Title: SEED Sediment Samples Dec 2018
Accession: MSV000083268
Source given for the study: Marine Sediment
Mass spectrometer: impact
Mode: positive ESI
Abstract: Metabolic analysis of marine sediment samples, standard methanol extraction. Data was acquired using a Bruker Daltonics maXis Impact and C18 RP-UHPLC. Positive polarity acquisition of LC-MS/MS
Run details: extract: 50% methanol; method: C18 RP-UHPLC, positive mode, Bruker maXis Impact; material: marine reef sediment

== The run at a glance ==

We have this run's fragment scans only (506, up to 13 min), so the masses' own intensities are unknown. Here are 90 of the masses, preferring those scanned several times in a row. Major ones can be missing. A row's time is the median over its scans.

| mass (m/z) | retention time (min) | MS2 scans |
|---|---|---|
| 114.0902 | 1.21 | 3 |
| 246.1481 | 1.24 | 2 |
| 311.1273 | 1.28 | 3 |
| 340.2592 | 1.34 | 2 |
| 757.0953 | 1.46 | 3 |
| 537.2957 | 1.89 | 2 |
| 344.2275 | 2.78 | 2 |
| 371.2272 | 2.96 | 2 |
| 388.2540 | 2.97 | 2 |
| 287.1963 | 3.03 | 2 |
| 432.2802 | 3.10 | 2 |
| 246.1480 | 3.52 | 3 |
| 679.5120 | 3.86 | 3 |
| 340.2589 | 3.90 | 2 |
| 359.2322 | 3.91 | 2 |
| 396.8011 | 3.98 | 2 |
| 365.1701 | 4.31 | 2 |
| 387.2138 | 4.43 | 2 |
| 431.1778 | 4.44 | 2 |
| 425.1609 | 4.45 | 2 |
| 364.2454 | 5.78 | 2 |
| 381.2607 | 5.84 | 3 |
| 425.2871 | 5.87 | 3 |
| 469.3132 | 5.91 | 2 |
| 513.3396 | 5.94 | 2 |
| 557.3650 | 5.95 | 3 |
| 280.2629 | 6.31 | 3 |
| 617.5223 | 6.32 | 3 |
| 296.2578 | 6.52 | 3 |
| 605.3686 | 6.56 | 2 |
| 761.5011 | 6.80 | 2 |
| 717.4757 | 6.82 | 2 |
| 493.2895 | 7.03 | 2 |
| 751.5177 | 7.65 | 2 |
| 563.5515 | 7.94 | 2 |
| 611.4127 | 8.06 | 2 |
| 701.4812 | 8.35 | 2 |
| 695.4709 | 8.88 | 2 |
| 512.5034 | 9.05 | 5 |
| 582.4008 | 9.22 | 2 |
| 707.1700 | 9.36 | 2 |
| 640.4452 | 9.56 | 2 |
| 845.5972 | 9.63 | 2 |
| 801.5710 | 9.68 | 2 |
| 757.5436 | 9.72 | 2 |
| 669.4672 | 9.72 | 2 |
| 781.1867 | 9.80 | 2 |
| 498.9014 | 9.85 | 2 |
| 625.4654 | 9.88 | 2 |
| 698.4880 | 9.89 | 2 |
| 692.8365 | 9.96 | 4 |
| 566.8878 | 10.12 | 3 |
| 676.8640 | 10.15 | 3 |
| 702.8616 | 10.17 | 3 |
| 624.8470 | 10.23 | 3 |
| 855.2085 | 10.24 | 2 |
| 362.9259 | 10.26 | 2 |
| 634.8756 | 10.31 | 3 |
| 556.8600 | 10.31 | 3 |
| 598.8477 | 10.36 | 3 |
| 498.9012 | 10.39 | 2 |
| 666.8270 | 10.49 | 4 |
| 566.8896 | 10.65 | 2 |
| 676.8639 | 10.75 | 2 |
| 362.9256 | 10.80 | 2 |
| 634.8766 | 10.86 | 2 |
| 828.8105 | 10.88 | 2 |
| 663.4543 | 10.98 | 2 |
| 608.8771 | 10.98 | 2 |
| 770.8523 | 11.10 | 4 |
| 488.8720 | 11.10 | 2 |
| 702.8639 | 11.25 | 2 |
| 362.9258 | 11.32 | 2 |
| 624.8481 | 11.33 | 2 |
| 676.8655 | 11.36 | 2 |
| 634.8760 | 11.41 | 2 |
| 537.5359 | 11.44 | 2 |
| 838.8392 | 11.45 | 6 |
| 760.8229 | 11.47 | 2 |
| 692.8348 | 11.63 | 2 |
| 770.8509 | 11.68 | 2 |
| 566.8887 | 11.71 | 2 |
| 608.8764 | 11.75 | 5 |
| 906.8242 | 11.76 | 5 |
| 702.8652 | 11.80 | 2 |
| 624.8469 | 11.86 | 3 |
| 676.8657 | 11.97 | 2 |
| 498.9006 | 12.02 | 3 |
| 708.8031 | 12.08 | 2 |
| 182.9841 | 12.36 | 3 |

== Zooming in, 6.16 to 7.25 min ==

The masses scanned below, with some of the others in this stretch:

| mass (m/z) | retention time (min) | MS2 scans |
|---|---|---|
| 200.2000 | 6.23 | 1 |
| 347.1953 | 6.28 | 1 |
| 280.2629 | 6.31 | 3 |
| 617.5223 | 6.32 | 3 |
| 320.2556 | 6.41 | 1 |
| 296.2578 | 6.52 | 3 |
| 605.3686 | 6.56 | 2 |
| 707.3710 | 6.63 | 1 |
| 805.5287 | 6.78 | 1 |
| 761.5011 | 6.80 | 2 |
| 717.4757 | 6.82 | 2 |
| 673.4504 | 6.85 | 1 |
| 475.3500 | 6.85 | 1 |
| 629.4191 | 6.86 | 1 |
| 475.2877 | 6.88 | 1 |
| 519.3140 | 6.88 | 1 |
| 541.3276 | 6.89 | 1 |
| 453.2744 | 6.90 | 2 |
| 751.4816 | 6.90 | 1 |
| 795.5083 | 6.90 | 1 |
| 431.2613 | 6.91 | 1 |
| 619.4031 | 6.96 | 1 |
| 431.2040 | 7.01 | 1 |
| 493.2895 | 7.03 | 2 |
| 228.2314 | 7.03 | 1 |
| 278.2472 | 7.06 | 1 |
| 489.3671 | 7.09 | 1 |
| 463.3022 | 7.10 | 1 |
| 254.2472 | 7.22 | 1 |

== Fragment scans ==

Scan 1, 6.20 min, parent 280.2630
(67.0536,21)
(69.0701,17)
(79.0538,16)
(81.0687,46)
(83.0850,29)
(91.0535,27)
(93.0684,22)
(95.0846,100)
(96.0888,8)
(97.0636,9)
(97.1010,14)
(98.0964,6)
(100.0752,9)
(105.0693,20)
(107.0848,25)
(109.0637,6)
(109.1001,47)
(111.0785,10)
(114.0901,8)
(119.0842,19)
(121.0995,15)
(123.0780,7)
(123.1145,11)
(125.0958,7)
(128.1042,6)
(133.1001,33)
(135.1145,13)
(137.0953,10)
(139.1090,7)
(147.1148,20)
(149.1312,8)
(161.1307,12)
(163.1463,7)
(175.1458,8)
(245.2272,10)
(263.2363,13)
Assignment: Mass differences fit NH3 to 263.2363. By mass alone: 125.0958 C8H13O+, 107.0848 C8H11+, 100.0752 C5H10NO+, 98.0964 C6H12N+, 97.1010 C7H13+, 83.0850 C6H11+, 79.0538 C6H7+, 69.0701 C5H9+, 67.0536 C5H7+.

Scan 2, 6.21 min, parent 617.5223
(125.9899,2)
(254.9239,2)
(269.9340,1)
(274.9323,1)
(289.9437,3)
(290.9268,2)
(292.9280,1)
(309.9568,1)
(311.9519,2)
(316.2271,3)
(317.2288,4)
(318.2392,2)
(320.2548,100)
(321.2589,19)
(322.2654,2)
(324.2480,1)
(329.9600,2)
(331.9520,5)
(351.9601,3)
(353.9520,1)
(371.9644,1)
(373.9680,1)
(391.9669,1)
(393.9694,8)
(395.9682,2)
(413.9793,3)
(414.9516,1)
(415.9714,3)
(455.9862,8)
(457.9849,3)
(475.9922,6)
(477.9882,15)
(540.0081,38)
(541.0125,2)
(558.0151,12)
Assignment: Tentative composition C36H70N2NaO4+. A better scan would help confirm this. (p = 0.76).
Annotated peaks: 320.2548: C18H35NNaO2+

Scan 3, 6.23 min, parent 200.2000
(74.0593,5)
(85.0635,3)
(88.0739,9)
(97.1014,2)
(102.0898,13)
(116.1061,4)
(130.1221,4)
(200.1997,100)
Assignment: Ion formula C12H26NO+; adduct and structure open. A better scan would help confirm this.

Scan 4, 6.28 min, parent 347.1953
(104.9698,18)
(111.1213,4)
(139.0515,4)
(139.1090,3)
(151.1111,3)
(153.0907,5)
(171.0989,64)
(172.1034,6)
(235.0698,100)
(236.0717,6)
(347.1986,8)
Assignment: Tentative composition C15H33NaO5P+. (p = 0.82).
Annotated peaks: 153.0907: C9H13O2+; 235.0698: C7H17NaO5P+; 347.1986: precursor

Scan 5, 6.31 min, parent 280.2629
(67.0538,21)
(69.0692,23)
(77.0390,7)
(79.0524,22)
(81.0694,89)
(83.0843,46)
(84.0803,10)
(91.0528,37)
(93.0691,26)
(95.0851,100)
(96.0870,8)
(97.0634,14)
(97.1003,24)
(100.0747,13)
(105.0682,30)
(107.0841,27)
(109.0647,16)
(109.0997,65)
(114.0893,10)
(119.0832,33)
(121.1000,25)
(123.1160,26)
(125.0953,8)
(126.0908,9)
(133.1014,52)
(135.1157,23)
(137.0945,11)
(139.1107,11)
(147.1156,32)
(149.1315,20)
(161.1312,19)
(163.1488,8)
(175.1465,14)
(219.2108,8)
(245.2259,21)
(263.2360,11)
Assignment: Ion formula C18H34NO+; adduct and structure open. (p = 1.00).
Annotated peaks: 67.0538: C5H7+; 69.0692: C5H9+; 77.0390: C6H5+; 81.0694: C6H9+; 84.0803: C5H10N+; 93.0691: C7H9+; 95.0851: C7H11+; 97.1003: C7H13+; 100.0747: C5H10NO+; 109.0647: C7H9O+; 121.1000: C9H13+; 123.1160: C9H15+; 125.0953: C8H13O+; 126.0908: C7H12NO+; 133.1014: C10H13+; 135.1157: C10H15+; 139.1107: C9H15O+; 149.1315: C11H17+; 163.1488: C12H19+; 219.2108: C16H27+; 245.2259: C18H29+; 263.2360: C18H31O+

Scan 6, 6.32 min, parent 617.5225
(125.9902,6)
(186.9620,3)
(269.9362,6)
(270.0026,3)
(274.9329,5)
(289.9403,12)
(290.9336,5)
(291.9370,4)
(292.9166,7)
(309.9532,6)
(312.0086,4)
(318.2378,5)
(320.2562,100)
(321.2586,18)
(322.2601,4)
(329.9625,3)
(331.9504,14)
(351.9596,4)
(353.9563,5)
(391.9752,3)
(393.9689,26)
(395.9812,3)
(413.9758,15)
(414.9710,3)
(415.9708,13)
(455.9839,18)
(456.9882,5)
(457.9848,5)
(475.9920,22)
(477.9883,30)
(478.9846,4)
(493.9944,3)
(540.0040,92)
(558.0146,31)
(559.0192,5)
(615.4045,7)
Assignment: Tentative composition C36H70N2NaO4+. Much of the strong signal is not assigned to this ion.

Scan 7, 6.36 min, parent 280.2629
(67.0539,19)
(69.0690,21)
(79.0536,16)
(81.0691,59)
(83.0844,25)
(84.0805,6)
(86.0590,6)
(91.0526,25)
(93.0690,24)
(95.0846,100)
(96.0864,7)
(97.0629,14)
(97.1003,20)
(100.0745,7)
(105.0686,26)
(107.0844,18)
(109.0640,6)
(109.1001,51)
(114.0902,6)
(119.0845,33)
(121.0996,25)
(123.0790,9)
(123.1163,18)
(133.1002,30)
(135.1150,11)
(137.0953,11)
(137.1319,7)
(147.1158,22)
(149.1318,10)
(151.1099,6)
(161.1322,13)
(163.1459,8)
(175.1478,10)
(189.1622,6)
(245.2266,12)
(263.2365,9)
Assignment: By mass alone: 149.1318 C11H17+, 137.1319 C10H17+, 123.1163 C9H15+, 84.0805 C5H10N+, 79.0536 C6H7+, 67.0539 C5H7+.

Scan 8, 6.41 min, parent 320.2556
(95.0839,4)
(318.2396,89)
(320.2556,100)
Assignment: Tentative composition C18H35NNaO2+.

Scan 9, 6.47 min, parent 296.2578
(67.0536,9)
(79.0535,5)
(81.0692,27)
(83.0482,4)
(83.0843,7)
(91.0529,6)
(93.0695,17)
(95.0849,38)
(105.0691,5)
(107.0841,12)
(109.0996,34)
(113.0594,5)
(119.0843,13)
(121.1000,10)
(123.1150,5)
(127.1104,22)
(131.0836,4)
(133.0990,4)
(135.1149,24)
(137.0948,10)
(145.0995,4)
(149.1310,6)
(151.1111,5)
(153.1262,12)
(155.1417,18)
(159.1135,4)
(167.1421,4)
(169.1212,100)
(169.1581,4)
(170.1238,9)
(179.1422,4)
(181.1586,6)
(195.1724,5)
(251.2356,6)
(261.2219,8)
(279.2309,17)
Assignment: Tentative composition C18H34NO2+. A better scan would help confirm this. (p = 0.83).
Annotated peaks: 67.0536: C5H7+; 79.0535: C6H7+; 81.0692: C6H9+; 93.0695: C7H9+; 95.0849: C7H11+; 105.0691: C8H9+; 113.0594: C6H9O2+; 151.1111: C10H15O+; 153.1262: C10H17O+; 169.1212: C10H17O2+; 169.1581: C11H21O+; 181.1586: C12H21O+; 261.2219: C18H29O+; 279.2309: C18H31O2+

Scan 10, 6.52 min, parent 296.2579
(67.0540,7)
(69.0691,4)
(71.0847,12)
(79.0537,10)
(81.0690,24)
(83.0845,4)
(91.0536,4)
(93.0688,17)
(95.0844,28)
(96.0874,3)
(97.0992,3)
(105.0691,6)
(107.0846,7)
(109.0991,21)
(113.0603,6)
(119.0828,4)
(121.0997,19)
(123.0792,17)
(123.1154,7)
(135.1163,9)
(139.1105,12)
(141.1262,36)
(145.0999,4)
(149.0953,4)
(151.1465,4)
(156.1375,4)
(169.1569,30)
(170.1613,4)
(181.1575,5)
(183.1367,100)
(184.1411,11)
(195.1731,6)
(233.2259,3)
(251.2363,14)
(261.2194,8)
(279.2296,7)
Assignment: Ion formula C18H34NO2+; adduct and structure open. A better scan would help confirm this.

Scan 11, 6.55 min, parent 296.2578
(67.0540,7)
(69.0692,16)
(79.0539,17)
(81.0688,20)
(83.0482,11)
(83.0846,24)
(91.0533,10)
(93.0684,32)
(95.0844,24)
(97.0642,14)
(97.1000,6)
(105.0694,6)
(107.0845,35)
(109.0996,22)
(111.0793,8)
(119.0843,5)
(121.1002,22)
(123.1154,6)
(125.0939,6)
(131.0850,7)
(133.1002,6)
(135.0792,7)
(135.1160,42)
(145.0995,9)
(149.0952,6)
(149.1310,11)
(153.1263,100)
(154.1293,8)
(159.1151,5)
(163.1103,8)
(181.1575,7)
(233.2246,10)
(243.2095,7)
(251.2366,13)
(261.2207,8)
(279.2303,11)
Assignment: Ion formula C18H34NO2+; adduct and structure open. A better scan would help confirm this. (p = 0.97).
Annotated peaks: 67.0540: C5H7+; 69.0692: C5H9+; 79.0539: C6H7+; 83.0482: C5H7O+; 83.0846: C6H11+; 91.0533: C7H7+; 95.0844: C7H11+; 97.0642: C6H9O+; 105.0694: C8H9+; 107.0845: C8H11+; 111.0793: C7H11O+; 121.1002: C9H13+; 131.0850: C10H11+; 133.1002: C10H13+; 135.1160: C10H15+; 149.0952: C10H13O+; 153.1263: C10H17O+; 243.2095: C18H27+; 251.2366: C17H31O+; 261.2207: C18H29O+

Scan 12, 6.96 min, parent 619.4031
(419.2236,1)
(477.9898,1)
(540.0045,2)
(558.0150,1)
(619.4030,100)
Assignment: Tentative composition C30H60NaO11+. A better scan would help confirm this.

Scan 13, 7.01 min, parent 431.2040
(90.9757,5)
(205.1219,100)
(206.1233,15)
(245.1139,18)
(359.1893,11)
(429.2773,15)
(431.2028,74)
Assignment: Likely formula C22H32O7 ([M+Na]+, ion C22H32NaO7+). (p = 0.84).
Annotated peaks: 205.1219: C13H17O2+; 245.1139: C13H18NaO3+; 431.2028: precursor
Possible structures for C22H32O7 [M+Na]+ (probability): Anaenoic acid, CCCCCc1cccc(OC)c1C(=O)OC(C(=O)OC(C)C(=O)O)C(C)CC (50%); not listed (50%)

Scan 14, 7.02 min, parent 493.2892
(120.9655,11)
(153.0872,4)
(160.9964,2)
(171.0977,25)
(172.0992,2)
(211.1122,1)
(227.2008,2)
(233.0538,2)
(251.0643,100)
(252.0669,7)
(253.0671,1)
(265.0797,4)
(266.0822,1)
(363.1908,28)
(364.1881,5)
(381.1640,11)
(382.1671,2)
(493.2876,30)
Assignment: Likely formula C22H47O8P ([M+Na]+, ion C22H47NaO8P+). (p = 0.82).
Annotated peaks: 251.0643: C7H17NaO6P+; 363.1908: C15H33NaO6P+; 381.1640: C14H31NaO8P+; 493.2876: precursor

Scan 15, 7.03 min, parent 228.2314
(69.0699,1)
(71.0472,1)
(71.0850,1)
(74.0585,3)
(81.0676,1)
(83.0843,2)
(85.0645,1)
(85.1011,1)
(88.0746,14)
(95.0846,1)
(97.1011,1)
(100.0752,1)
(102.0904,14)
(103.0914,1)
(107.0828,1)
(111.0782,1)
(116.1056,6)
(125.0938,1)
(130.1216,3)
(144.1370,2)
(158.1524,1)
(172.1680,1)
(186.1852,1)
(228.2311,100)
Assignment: [M+H]+ of C14H29NO; probably Tetradecanamide, CCCCCCCCCCCCCC(N)=O or a near isomer. A better scan would help confirm this. (p = 0.80).
Annotated peaks: 69.0699: C5H9+; 71.0850: C5H11+; 85.0645: C5H9O+; 85.1011: C6H13+; 88.0746: C4H10NO+; 95.0846: C7H11+; 97.1011: C7H13+; 100.0752: C5H10NO+; 102.0904: C5H12NO+; 130.1216: C7H16NO+; 186.1852: C11H24NO+; 228.2311: precursor

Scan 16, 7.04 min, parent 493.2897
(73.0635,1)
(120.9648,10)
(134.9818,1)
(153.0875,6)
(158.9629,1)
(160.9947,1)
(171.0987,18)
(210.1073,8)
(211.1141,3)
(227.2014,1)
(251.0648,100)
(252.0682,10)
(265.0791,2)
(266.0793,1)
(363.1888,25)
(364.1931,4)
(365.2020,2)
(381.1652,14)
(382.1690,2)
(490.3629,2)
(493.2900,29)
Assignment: Likely formula C22H47O8P ([M+Na]+, ion C22H47NaO8P+). (p = 0.82).
Annotated peaks: 153.0875: C7H14NaO2+; 171.0987: C7H16NaO3+; 251.0648: C7H17NaO6P+; 381.1652: C14H31NaO8P+; 493.2900: precursor

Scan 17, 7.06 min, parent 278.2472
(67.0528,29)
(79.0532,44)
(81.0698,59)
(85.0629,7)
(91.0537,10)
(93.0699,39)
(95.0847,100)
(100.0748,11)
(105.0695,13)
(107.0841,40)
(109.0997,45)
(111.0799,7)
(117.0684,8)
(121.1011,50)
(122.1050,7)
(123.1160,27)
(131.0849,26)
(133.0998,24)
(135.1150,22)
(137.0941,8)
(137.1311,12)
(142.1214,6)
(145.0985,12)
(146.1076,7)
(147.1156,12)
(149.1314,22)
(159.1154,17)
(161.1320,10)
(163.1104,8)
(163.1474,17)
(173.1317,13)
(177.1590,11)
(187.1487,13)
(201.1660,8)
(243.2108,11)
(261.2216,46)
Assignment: Likely the lipid FA 18:3 amide (C18H31NO, [M+H]+). (p = 0.74).
Annotated peaks: 79.0532: C6H7+; 81.0698: C6H9+; 91.0537: C7H7+; 93.0699: C7H9+; 95.0847: C7H11+; 100.0748: C5H10NO+; 105.0695: C8H9+; 111.0799: C7H11O+; 121.1011: C9H13+; 123.1160: C9H15+; 131.0849: C10H11+; 149.1314: C11H17+; 161.1320: C12H17+; 163.1474: C12H19+; 243.2108: C18H27+; 261.2216: C18H29O+

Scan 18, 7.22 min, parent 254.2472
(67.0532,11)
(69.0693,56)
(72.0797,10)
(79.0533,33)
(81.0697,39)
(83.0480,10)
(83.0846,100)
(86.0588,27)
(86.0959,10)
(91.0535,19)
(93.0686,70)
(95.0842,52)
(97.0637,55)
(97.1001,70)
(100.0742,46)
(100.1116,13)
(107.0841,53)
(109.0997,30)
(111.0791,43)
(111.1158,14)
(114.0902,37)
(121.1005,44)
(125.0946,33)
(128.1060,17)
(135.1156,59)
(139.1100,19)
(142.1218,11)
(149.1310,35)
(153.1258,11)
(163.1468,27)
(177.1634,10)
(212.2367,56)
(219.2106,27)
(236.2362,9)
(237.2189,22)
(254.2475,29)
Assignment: Ion formula C16H32NO+; adduct and structure open. A better scan would help confirm this.

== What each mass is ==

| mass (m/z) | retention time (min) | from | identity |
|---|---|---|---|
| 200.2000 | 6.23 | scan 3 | probably C12H26NO+ |
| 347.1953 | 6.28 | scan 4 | tentatively C15H33NaO5P+ |
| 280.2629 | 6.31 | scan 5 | C18H34NO+ |
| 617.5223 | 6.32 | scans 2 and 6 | tentatively C36H70N2NaO4+ |
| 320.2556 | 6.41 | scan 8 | tentatively C18H35NNaO2+ |
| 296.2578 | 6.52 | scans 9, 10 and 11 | tentatively C18H34NO2+ |
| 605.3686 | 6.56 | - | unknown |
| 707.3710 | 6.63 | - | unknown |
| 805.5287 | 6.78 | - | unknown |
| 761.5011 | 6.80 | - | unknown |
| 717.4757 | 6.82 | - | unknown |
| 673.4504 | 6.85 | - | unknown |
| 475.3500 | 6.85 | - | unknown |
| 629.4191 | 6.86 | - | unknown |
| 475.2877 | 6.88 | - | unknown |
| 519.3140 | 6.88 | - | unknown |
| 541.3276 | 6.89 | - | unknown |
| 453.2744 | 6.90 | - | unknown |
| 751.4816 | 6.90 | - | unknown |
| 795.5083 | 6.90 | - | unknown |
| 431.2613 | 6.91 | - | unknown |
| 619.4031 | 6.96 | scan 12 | tentatively C30H60NaO11+ |
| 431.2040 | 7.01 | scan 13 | probably C22H32O7 [M+Na]+ |
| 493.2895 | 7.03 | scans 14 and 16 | probably C22H47O8P [M+Na]+ |
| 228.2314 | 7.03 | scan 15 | likely Tetradecanamide or an isomer, C14H29NO [M+H]+, usually a lab contaminant |
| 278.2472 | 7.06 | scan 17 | likely FA 18:3 amide, C18H31NO [M+H]+ |
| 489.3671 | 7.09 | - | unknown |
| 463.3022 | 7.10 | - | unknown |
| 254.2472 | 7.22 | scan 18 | probably C16H32NO+ |